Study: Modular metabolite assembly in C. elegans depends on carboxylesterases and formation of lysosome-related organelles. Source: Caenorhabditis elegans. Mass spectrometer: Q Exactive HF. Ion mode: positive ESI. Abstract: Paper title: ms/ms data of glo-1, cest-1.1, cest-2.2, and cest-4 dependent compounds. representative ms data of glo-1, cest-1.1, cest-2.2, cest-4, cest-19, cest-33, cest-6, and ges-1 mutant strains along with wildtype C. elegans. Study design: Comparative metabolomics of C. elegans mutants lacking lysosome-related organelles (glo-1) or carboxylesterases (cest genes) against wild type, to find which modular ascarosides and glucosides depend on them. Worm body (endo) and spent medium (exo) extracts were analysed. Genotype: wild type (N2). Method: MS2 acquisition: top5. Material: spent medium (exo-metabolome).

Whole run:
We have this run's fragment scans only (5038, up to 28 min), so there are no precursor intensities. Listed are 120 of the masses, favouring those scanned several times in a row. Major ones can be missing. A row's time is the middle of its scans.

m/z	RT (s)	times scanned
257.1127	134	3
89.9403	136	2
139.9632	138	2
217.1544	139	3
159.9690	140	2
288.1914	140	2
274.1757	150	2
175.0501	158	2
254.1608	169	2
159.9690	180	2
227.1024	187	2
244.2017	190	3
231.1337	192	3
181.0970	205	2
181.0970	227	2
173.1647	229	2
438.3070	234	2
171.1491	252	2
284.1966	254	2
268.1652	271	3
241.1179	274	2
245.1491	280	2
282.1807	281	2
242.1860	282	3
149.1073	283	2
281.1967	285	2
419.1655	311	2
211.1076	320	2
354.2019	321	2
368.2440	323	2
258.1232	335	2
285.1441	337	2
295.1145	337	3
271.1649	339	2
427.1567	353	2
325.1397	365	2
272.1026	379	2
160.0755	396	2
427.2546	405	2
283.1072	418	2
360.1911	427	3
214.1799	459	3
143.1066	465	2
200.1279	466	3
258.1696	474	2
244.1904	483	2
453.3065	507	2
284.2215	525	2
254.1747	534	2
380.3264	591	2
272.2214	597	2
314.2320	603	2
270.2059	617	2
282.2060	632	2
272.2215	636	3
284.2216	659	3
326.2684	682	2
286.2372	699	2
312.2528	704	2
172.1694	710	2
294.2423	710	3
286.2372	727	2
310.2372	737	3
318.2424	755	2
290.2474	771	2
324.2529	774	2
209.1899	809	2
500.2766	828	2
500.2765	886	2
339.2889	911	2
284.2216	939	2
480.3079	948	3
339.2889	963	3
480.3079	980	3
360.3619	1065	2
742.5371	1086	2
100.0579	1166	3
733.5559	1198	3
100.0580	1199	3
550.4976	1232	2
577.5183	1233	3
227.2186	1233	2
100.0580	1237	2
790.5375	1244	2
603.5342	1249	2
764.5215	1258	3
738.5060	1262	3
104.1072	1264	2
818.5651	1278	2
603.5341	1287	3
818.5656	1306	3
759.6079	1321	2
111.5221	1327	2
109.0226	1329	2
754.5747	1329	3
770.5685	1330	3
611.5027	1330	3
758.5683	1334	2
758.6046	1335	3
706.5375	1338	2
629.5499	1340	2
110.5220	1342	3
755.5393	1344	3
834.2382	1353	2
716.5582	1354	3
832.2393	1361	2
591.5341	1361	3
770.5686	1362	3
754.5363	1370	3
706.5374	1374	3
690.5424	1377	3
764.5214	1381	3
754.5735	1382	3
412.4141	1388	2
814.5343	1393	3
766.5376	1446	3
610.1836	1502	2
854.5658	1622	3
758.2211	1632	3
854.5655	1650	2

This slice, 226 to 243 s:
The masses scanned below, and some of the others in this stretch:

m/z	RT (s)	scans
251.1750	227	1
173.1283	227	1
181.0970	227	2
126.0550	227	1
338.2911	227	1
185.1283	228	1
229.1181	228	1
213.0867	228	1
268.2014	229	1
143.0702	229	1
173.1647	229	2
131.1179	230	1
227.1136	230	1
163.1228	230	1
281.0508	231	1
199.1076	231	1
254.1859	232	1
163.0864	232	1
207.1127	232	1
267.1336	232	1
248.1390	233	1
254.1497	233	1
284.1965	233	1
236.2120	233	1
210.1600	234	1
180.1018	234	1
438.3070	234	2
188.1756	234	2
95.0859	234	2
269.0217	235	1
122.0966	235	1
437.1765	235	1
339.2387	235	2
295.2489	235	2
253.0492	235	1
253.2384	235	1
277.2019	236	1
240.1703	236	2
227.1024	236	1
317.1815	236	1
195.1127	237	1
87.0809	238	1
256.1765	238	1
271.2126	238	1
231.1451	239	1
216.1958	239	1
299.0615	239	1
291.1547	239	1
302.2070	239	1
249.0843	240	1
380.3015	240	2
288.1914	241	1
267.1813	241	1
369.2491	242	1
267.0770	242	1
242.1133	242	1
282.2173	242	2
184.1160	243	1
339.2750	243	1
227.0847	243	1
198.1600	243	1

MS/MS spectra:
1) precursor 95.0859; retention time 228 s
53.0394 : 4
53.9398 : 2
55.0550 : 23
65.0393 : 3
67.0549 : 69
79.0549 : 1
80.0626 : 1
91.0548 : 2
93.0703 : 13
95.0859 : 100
Composition C7H11+; not identified further. (p = 1.00).
Candidates for C7H12O [M+H-H2O]+, with the chance of each: 2E,4Z-Heptadien-1-ol, CCC=CC=CCO (13%); other (87%)
Fragment ions: 95.0859 C7H11+ (precursor); 67.0549 C5H7+ (C2H4 lost); 55.0550 C4H7+ (C3H4 lost); 53.0394 C4H5+ (C3H6 lost)

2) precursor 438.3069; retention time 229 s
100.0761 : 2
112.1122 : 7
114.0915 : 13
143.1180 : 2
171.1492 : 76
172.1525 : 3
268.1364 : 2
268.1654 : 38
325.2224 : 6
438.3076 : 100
Fragments with one fitting formula: 114.0915 C6H12NO+, 112.1122 C7H14N+.

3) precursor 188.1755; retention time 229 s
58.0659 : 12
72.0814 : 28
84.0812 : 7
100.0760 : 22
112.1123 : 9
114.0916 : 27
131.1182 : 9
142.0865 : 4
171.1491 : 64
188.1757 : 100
C9H21N3O, seen as [M+H]+. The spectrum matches N8-Acetylspermidine, CC(O)=NCCCCNCCCN (MSI level 2). The spectrum does not separate it from N1-Acetylspermidine (CC(=O)NCCCNCCCCN).
Fragment ions: 188.1757 C9H22N3O+ (precursor); 171.1491 C9H19N2O+ (NH3 lost); 131.1182 C6H15N2O+ (C3H7N lost); 114.0916 C6H12NO+ (C3H10N2 lost); 112.1123 C7H14N+ (C2H8N2O lost); 100.0760 C5H10NO+ (C4H12N2 lost); 84.0812 C5H10N+ (C4H12N2O lost); 72.0814 C4H10N+ (C5H12N2O lost); 58.0659 C3H8N+ (C6H14N2O lost)

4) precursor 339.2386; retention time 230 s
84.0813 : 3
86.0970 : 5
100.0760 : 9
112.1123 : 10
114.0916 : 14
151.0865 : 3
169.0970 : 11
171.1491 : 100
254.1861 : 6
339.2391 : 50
C17H31N4O3+; most likely C17H30N4O3 as [M+H]+. No structure assigned. (p = 0.72).
Fragment ions: 339.2391 C17H31N4O3+ (precursor); 171.1491 C9H19N2O+ (C8H12N2O2 lost); 169.0970 C8H13N2O2+ (C9H18N2O lost); 114.0916 C6H12NO+; 112.1123 C7H14N+; 100.0760 C5H10NO+; 86.0970 C5H12N+

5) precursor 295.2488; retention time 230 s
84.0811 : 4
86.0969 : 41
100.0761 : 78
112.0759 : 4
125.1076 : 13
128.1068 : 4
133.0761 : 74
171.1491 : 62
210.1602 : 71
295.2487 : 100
Tentative formulas, best first: C16H31N4O+ 0.44. Fragments with one fitting formula: 125.1076 C7H13N2+, 112.0759 C6H10NO+, 100.0761 C5H10NO+, 86.0969 C5H12N+. Possible markers: 86.0969 (leucine or isoleucine immonium).

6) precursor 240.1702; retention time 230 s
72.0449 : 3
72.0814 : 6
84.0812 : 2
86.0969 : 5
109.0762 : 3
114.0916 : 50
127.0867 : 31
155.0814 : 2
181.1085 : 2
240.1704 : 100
Composition C12H22N3O2+; not identified further. (p = 0.99).
Fragment ions: 240.1704 C12H22N3O2+ (precursor); 127.0867 C6H11N2O+ (C6H11NO lost); 114.0916 C6H12NO+ (C6H10N2O lost); 109.0762 C6H9N2+ (C6H13NO2 lost); 86.0969 C5H12N+ (C7H10N2O2 lost); 72.0814 C4H10N+ (C8H12N2O2 lost); 72.0449 C3H6NO+ (C9H16N2O lost)

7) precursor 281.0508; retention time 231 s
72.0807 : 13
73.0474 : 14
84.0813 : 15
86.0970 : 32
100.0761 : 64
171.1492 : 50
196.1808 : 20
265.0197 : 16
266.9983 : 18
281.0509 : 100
Likely siloxane background ion. A better scan would help confirm this. (p = 0.93)

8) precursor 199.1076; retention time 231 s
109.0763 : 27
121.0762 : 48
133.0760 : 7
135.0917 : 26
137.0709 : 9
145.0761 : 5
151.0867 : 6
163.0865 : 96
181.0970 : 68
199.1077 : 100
C9H15N2O3+; most likely C9H14N2O3 as [M+H]+. No structure assigned. (p = 0.99). Class: Diazines.
Candidates for C9H14N2O3 [M+H]+, with the chance of each: 2-Methyl-3-(2',3',4'-trihydroxybutyl)pyrazine, Cc1nccnc1CC(O)C(O)CO (14%); 4-(6-methylpyrazin-2-yl)butane-1,2,3-triol, Cc1cncc(CC(O)C(O)CO)n1 (14%); other (72%)
Fragment ions: 199.1077 C9H15N2O3+ (precursor); 181.0970 C9H13N2O2+ (H2O lost); 163.0865 C9H11N2O+ (2 H2O lost); 151.0867 C8H11N2O+ (CH4O2 lost); 145.0761 C9H9N2+ (3 H2O lost); 137.0709 C7H9N2O+ (C2H6O2 lost); 135.0917 C8H11N2+ (CH2O2 + H2O lost); 133.0760 C8H9N2+; 121.0762 C7H9N2+ (C2H6O3 lost); 109.0763 C6H9N2+ (C3H6O3 lost)

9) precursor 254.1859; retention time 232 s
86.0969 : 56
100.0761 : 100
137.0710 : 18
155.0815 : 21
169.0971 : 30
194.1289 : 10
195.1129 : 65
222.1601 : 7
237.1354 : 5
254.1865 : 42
Tentative composition C13H24N3O2+. This ion alone may not settle the call. (p = 0.67).
Fragment ions: 254.1865 C13H24N3O2+ (precursor); 222.1601 C12H20N3O+ (CH4O lost); 195.1129 C10H15N2O2+ (C3H9N lost); 194.1289 C10H16N3O+ (C3H8O lost); 169.0971 C8H13N2O2+ (C5H11N lost); 155.0815 C7H11N2O2+ (C6H13N lost); 137.0710 C7H9N2O+ (C6H15NO lost); 100.0761 C5H10NO+ (C8H14N2O lost); 86.0969 C5H12N+ (C8H12N2O2 lost)

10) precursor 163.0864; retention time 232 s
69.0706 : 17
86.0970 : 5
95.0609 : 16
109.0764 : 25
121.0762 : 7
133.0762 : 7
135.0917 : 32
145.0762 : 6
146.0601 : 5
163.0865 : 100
Appears at about the same time as scan 8, and the two masses fit one molecule, C9H14N2O3, as [M+H]+ there and [M+H-2H2O]+ here. The ion is then C9H11N2O+.
Fragment ions: 163.0865 C9H11N2O+ (precursor); 146.0601 C9H8NO+ (NH3 lost); 145.0762 C9H9N2+ (H2O lost); 135.0917 C8H11N2+ (CO lost); 133.0762 C8H9N2+ (CH2O lost); 121.0762 C7H9N2+ (C2H2O lost); 109.0764 C6H9N2+ (C3H2O lost); 95.0609 C5H7N2+ (C4H4O lost); 69.0706 C5H9+ (C4H2N2O lost)

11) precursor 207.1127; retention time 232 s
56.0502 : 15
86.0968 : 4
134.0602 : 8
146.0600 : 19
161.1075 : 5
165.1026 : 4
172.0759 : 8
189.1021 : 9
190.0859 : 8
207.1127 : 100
Composition C11H15N2O2+; not identified further. (p = 0.95).
Fragment ions: 207.1127 C11H15N2O2+ (precursor); 190.0859 C11H12NO2+ (NH3 lost); 189.1021 C11H13N2O+ (H2O lost); 172.0759 C11H10NO+ (H2O + NH3 lost); 165.1026 C9H13N2O+ (C2H2O lost); 161.1075 C10H13N2+ (CH2O2 lost); 146.0600 C9H8NO+ (C2H7NO lost); 134.0602 C8H8NO+ (C3H7NO lost); 86.0968 C5H12N+ (C6H3NO2 lost); 56.0502 C3H6N+ (C8H9NO2 lost)

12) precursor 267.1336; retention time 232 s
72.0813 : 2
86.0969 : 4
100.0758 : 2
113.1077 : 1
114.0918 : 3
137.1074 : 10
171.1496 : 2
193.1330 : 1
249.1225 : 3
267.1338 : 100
Ion C13H19N2O4+; neutral C13H18N2O4, RDBE 6; structure open.
Fragment ions: 267.1338 C13H19N2O4+ (precursor); 137.1074 C8H13N2+ (C5H6O4 lost); 114.0918 C6H12NO+ (C7H7NO3 lost); 113.1077 C6H13N2+ (C7H6O4 lost); 100.0758 C5H10NO+ (C8H9NO3 lost); 86.0969 C5H12N+ (C8H7NO4 lost); 72.0813 C4H10N+ (C9H9NO4 lost)

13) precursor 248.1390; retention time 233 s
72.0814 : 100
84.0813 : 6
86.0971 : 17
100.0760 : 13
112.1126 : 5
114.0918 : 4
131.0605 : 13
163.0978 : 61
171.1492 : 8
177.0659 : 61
Composition C13H18N3O2+; not identified further. (p = 0.91).
Fragment ions: 177.0659 C9H9N2O2+ (C4H9N lost); 131.0605 C8H7N2+ (C5H11NO2 lost); 114.0918 C6H12NO+ (C7H6N2O lost); 112.1126 C7H14N+ (C6H4N2O2 lost); 100.0760 C5H10NO+ (C8H8N2O lost); 86.0971 C5H12N+ (C8H6N2O2 lost); 84.0813 C5H10N+ (C8H8N2O2 lost); 72.0814 C4H10N+ (C9H8N2O2 lost)

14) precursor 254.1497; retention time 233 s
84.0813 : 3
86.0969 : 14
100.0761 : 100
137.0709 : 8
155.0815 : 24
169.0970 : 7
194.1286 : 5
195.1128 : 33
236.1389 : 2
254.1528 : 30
C12H20N3O3+; most likely C12H19N3O3 as [M+H]+. No structure assigned. (p = 0.84).
Fragment ions: 254.1528 C12H20N3O3+ (precursor); 195.1128 C10H15N2O2+ (C2H5NO lost); 194.1286 C10H16N3O+ (C2H4O2 lost); 169.0970 C8H13N2O2+ (C4H7NO lost); 155.0815 C7H11N2O2+ (C5H9NO lost); 137.0709 C7H9N2O+ (C5H11NO2 lost); 100.0761 C5H10NO+ (C7H10N2O2 lost); 86.0969 C5H12N+ (C7H8N2O3 lost)

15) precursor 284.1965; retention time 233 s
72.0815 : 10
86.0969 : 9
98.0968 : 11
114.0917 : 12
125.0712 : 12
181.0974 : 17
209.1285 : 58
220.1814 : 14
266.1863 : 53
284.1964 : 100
Tentative composition C14H26N3O3+. (p = 0.83).
Fragment ions: 284.1964 C14H26N3O3+ (precursor); 266.1863 C14H24N3O2+ (H2O lost); 220.1814 C13H22N3+ (CH2O2 + H2O lost); 209.1285 C11H17N2O2+ (C3H9NO lost); 181.0974 C9H13N2O2+ (C5H13NO lost); 125.0712 C6H9N2O+ (C8H17NO2 lost); 114.0917 C6H12NO+ (C8H14N2O2 lost); 98.0968 C6H12N+ (C8H14N2O3 lost); 86.0969 C5H12N+ (C9H14N2O3 lost); 72.0815 C4H10N+

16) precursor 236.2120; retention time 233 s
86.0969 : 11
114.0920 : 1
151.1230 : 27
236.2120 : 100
C14H26N3+; most likely C14H25N3 as [M+H]+. No structure assigned. (p = 0.92).
Fragment ions: 236.2120 C14H26N3+ (precursor); 151.1230 C9H15N2+ (C5H11N lost); 86.0969 C5H12N+ (C9H14N2 lost)

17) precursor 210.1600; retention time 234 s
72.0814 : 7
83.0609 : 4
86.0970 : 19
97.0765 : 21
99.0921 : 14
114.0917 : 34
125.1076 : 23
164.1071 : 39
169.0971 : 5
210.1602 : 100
Tentative composition C11H20N3O+. (p = 0.82).
Fragment ions: 210.1602 C11H20N3O+ (precursor); 164.1071 C10H14NO+ (CH6N2 lost); 125.1076 C7H13N2+ (C4H7NO lost); 114.0917 C6H12NO+ (C5H8N2 lost); 99.0921 C5H11N2+ (C6H9NO lost); 97.0765 C5H9N2+ (C6H11NO lost); 86.0970 C5H12N+ (C6H8N2O lost); 83.0609 C4H7N2+ (C7H13NO lost); 72.0814 C4H10N+ (C7H10N2O lost)

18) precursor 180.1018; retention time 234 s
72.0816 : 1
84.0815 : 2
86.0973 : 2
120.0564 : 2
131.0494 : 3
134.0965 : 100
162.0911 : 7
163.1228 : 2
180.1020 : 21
C10H14NO2+; most likely C10H13NO2 as [M+H]+. No structure assigned. (p = 0.93).
Candidates for C10H13NO2 [M+H]+, with the chance of each: N-Methylphenylalanine, CNC(Cc1ccccc1)C(=O)O (6%); fusaric acid, CCCCc1ccc(C(=O)O)nc1 (4%); other (90%)
Fragment ions: 180.1020 C10H14NO2+ (precursor); 162.0911 C10H12NO+ (H2O lost); 134.0965 C9H12N+ (CH2O2 lost)

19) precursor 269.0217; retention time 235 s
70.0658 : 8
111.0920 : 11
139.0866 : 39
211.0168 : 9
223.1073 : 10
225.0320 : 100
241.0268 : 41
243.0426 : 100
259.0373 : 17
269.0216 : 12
Probably not a sample metabolite as such: iron adduct ion, FeC9H13N2O4+. (p = 0.74)

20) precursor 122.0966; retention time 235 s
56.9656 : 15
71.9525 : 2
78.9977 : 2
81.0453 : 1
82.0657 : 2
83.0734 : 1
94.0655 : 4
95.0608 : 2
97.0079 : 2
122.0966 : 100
Tentative composition C8H12N+. This spectrum alone may not be enough to confirm it.

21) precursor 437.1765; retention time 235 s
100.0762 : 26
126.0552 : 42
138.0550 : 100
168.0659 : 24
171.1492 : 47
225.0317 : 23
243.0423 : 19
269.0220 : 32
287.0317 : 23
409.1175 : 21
C17H29N2O11+; most likely C17H28N2O11 as [M+H]+. No structure assigned. (p = 0.84). Class: Organooxygen compounds.
Fragment ions: 171.1492 C9H19N2O+; 168.0659 C8H10NO3+; 138.0550 C7H8NO2+; 126.0552 C6H8NO2+; 100.0762 C5H10NO+

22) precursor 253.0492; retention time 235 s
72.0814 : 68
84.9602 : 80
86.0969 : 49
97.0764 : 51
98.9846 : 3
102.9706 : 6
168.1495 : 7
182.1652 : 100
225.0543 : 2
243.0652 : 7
Fragments with one fitting formula: 97.0764 C5H9N2+, 86.0969 C5H12N+, 72.0814 C4H10N+. Possible markers: 86.0969 (leucine or isoleucine immonium).

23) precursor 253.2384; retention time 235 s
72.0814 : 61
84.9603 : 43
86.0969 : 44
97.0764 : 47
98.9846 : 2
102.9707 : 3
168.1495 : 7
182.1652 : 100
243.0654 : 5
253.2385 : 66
Comes out with scan 16, and the two masses fit one molecule, C14H25N3, as [M+H]+ there and [M+NH4]+ here. That would make the ion C14H29N4+.
Fragment ions: 253.2385 C14H29N4+ (precursor); 182.1652 C10H20N3+ (C4H9N lost); 168.1495 C9H18N3+ (C5H11N lost); 97.0764 C5H9N2+ (C9H20N2 lost); 86.0969 C5H12N+ (C9H17N3 lost); 72.0814 C4H10N+ (C10H19N3 lost)

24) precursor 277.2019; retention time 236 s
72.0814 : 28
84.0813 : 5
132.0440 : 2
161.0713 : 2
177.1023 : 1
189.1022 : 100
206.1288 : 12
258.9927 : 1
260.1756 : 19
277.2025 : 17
C15H25N4O+; most likely C15H24N4O as [M+H]+. No structure assigned. (p = 0.71).
Fragment ions: 277.2025 C15H25N4O+ (precursor); 260.1756 C15H22N3O+ (NH3 lost); 206.1288 C11H16N3O+ (C4H9N lost); 189.1022 C11H13N2O+ (C4H12N2 lost); 84.0813 C5H10N+ (C10H15N3O lost); 72.0814 C4H10N+

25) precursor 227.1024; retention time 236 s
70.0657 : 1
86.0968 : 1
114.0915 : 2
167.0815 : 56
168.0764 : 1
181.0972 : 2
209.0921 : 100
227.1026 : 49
C10H15N2O4+; most likely C10H14N2O4 as [M+H]+. No structure assigned. (p = 0.96).
Fragment ions: 227.1026 C10H15N2O4+ (precursor); 209.0921 C10H13N2O3+ (H2O lost); 167.0815 C8H11N2O2+ (C2H4O2 lost)

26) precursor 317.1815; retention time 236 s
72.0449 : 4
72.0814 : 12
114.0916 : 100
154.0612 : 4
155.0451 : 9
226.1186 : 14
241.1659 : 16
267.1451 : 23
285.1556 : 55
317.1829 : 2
Tentative composition C13H25N4O5+. (p = 0.66).
Fragment ions: 317.1829 C13H25N4O5+ (precursor); 267.1451 C12H19N4O3+; 241.1659 C11H21N4O2+ (C2H4O3 lost); 226.1186 C10H16N3O3+ (C3H9NO2 lost); 155.0451 C6H7N2O3+ (C7H18N2O2 lost); 114.0916 C6H12NO+; 72.0814 C4H10N+; 72.0449 C3H6NO+

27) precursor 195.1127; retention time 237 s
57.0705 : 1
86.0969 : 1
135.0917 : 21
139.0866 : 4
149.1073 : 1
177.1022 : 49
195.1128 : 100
C10H15N2O2+; most likely C10H14N2O2 as [M+H]+. No structure assigned. (p = 0.88).
Candidates for C10H14N2O2 [M+H]+, with the chance of each: Cc1nc(C)c(CCC(=O)O)nc1C (in silico) (14%); other (86%)
Fragment ions: 195.1128 C10H15N2O2+ (precursor); 177.1022 C10H13N2O+ (H2O lost); 139.0866 C7H11N2O+ (C3H4O lost); 135.0917 C8H11N2+ (C2H4O2 lost)

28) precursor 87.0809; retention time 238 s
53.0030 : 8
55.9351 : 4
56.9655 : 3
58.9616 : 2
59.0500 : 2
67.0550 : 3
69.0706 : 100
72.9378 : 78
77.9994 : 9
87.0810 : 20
Composition C5H11O+; not identified further. (p = 0.92).
Candidates for C5H10O [M+H]+, with the chance of each: Cyclopentanol, OC1CCCC1 (18%); 2-methyl-3-buten-2-ol, C=CC(C)(C)O (5%); 2-Methyltetrahydrofuran, CC1CCCO1 (5%); 3-Methyl-3-buten-2-ol, (R)-, C=C(C)C(C)O (3%); other (69%)
Fragment ions: 87.0810 C5H11O+ (precursor); 69.0706 C5H9+ (H2O lost)

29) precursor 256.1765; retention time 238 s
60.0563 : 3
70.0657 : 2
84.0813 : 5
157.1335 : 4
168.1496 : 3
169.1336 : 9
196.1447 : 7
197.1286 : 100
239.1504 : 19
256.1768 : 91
C11H22N5O2+; most likely C11H21N5O2 as [M+H]+. No structure assigned. (p = 0.97). Class: Carboxylic acids and derivatives.
Candidates for C11H21N5O2 [M+H]+, with the chance of each: CC(C)C1NC(=O)C(CCCNC(=N)N)NC1=O (in silico) (18%); other (82%)
Fragment ions: 256.1768 C11H22N5O2+ (precursor); 239.1504 C11H19N4O2+ (NH3 lost); 197.1286 C10H17N2O2+ (CH5N3 lost); 196.1447 C10H18N3O+ (CH4N2O lost); 169.1336 C9H17N2O+ (C2H5N3O lost); 84.0813 C5H10N+ (C6H12N4O2 lost)

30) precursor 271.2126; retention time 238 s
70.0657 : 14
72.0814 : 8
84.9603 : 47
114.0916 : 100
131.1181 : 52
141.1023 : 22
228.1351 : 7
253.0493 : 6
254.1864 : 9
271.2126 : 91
C13H27N4O2+; most likely C13H26N4O2 as [M+H]+. No structure assigned. (p = 0.73).
Fragment ions: 271.2126 C13H27N4O2+ (precursor); 254.1864 C13H24N3O2+ (NH3 lost); 141.1023 C7H13N2O+ (C6H14N2O lost); 131.1181 C6H15N2O+ (C7H12N2O lost); 114.0916 C6H12NO+ (C7H15N3O lost); 72.0814 C4H10N+ (C9H17N3O2 lost); 70.0657 C4H8N+

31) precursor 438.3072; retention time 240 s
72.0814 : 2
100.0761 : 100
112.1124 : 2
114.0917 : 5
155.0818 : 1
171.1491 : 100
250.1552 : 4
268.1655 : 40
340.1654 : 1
Fragments with one fitting formula: 100.0761 C5H10NO+.

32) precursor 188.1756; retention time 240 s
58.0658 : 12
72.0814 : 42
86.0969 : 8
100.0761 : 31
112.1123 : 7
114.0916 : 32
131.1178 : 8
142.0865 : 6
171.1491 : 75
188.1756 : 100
N8-Acetylspermidine, CC(=O)NCCCCNCCCN; C9H21N3O, [M+H]+. No standard was run. (p = 0.95). Class: Carboximidic acids and derivatives.
Candidates for C9H21N3O [M+H]+, with the chance of each: N8-Acetylspermidine, CC(=O)NCCCCNCCCN (95%); other (5%)
Fragment ions: 188.1756 C9H22N3O+ (precursor); 171.1491 C9H19N2O+ (NH3 lost); 131.1178 C6H15N2O+ (piece *NCCCCNC(C)=O); 114.0916 C6H12NO+ (piece *CCCCNC(C)=O); 112.1123 C7H14N+ (C2H8N2O lost); 100.0761 C5H10NO+ (piece *CCCNC(C)=O); 86.0969 C5H12N+ (C4H10N2O lost); 72.0814 C4H10N+ (C5H12N2O lost); 58.0658 C3H8N+ (C6H14N2O lost)

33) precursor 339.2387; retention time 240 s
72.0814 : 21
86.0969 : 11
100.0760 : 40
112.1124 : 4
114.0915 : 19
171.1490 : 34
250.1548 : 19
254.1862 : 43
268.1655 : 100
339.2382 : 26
Tentative composition C17H31N4O3+. (p = 0.64).
Fragment ions: 339.2382 C17H31N4O3+ (precursor); 268.1655 C13H22N3O3+ (C4H9N lost); 254.1862 C13H24N3O2+ (C4H7NO lost); 250.1548 C13H20N3O2+ (C4H11NO lost); 171.1490 C9H19N2O+ (C8H12N2O2 lost); 114.0915 C6H12NO+; 100.0760 C5H10NO+; 86.0969 C5H12N+; 72.0814 C4H10N+

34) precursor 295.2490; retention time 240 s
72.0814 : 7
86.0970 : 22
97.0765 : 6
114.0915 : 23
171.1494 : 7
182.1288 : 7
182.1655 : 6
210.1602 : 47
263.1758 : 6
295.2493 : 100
Tentative formulas, best first: C16H31N4O+ 0.49. Fragments with one fitting formula: 171.1494 C9H19N2O+, 114.0915 C6H12NO+, 97.0765 C5H9N2+, 86.0970 C5H12N+, 72.0814 C4H10N+. Possible markers: 86.0970 (leucine or isoleucine immonium).

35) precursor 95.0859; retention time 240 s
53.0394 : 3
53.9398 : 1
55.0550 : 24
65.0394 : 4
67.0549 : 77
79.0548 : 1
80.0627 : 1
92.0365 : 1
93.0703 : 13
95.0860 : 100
Neutral losses: C2H4 to 67.0549. Fragments with one fitting formula: 93.0703 C7H9+, 67.0549 C5H7+.

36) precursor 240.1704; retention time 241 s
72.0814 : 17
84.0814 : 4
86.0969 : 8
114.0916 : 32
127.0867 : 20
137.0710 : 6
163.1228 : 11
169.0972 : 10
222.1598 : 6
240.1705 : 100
Composition C12H22N3O2+; not identified further. (p = 0.99).
Fragment ions: 240.1705 C12H22N3O2+ (precursor); 222.1598 C12H20N3O+ (H2O lost); 169.0972 C8H13N2O2+ (C4H9N lost); 163.1228 C10H15N2+ (C2H7NO2 lost); 137.0710 C7H9N2O+ (C5H13NO lost); 127.0867 C6H11N2O+ (C6H11NO lost); 114.0916 C6H12NO+ (C6H10N2O lost); 86.0969 C5H12N+ (C7H10N2O2 lost); 84.0814 C5H10N+ (C7H12N2O2 lost); 72.0814 C4H10N+ (C8H12N2O2 lost)

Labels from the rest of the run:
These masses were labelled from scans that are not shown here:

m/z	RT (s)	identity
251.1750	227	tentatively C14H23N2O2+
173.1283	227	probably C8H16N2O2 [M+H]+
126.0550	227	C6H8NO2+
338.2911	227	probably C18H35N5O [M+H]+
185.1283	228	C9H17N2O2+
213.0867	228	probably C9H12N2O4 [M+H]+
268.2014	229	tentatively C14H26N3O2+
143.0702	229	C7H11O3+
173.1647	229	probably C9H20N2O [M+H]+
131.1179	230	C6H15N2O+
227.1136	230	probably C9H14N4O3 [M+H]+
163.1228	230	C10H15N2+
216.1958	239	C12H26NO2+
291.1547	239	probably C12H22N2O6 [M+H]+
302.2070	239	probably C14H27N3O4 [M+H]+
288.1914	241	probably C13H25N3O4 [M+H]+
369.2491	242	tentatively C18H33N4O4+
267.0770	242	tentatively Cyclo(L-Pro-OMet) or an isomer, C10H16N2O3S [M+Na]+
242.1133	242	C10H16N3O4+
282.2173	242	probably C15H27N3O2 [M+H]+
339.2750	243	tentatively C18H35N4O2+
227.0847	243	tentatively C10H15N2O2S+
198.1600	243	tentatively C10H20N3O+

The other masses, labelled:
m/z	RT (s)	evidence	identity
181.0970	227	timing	probably [M+H-H2O]+ of the molecule that gives 199.1076 (C9H14N2O3)
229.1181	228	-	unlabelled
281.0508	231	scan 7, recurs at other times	probably a siloxane background ion (perhaps background, or a peak's tail)
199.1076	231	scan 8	probably C9H14N2O3 [M+H]+
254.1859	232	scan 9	tentatively C13H24N3O2+
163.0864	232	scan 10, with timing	probably [M+H-2H2O]+ of the molecule that gives 199.1076 (C9H14N2O3)
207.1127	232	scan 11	C11H15N2O2+
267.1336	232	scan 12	C13H19N2O4+
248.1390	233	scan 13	C13H18N3O2+
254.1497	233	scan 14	probably C12H19N3O3 [M+H]+
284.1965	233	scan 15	tentatively C14H26N3O3+
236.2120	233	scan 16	probably C14H25N3 [M+H]+
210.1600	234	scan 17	tentatively C11H20N3O+
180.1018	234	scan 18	probably C10H13NO2 [M+H]+
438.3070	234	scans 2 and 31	unlabelled
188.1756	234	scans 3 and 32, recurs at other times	putatively N8-Acetylspermidine or an isomer, C9H21N3O [M+H]+ (perhaps background, or a peak's tail)
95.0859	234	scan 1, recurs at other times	C7H11+ (perhaps background, or a peak's tail)
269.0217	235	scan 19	probably an iron adduct ion
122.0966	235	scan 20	tentatively C8H12N+
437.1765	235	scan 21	probably C17H28N2O11 [M+H]+
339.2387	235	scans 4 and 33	probably C17H30N4O3 [M+H]+
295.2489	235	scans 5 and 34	unlabelled
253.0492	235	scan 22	unlabelled
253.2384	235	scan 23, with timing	probably [M+NH4]+ of the molecule that gives 236.2120 (C14H25N3)
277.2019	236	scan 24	probably C15H24N4O [M+H]+
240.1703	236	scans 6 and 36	C12H22N3O2+
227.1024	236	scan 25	probably C10H14N2O4 [M+H]+
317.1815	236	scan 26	tentatively C13H25N4O5+
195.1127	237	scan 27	probably C10H14N2O2 [M+H]+
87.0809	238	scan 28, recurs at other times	C5H11O+ (perhaps background, or a peak's tail)
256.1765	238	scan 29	probably C11H21N5O2 [M+H]+
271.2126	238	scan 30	probably C13H26N4O2 [M+H]+
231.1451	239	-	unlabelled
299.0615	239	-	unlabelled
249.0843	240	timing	probably [M+Na]+ of the molecule that gives 227.1024 (C10H14N2O4)
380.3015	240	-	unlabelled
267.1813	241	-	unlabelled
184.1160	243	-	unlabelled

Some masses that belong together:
- At 231 s, 3 masses probably come from one molecule, C9H14N2O3: 199.1076 [M+H]+, 181.0970 [M+H-H2O]+ and 163.0864 [M+H-2H2O]+.
- At 233 s, 2 masses probably come from one molecule, C14H25N3: 236.2120 [M+H]+ and 253.2384 [M+NH4]+.
- At 236 s, 2 masses probably come from one molecule, C10H14N2O4: 227.1024 [M+H]+ and 249.0843 [M+Na]+.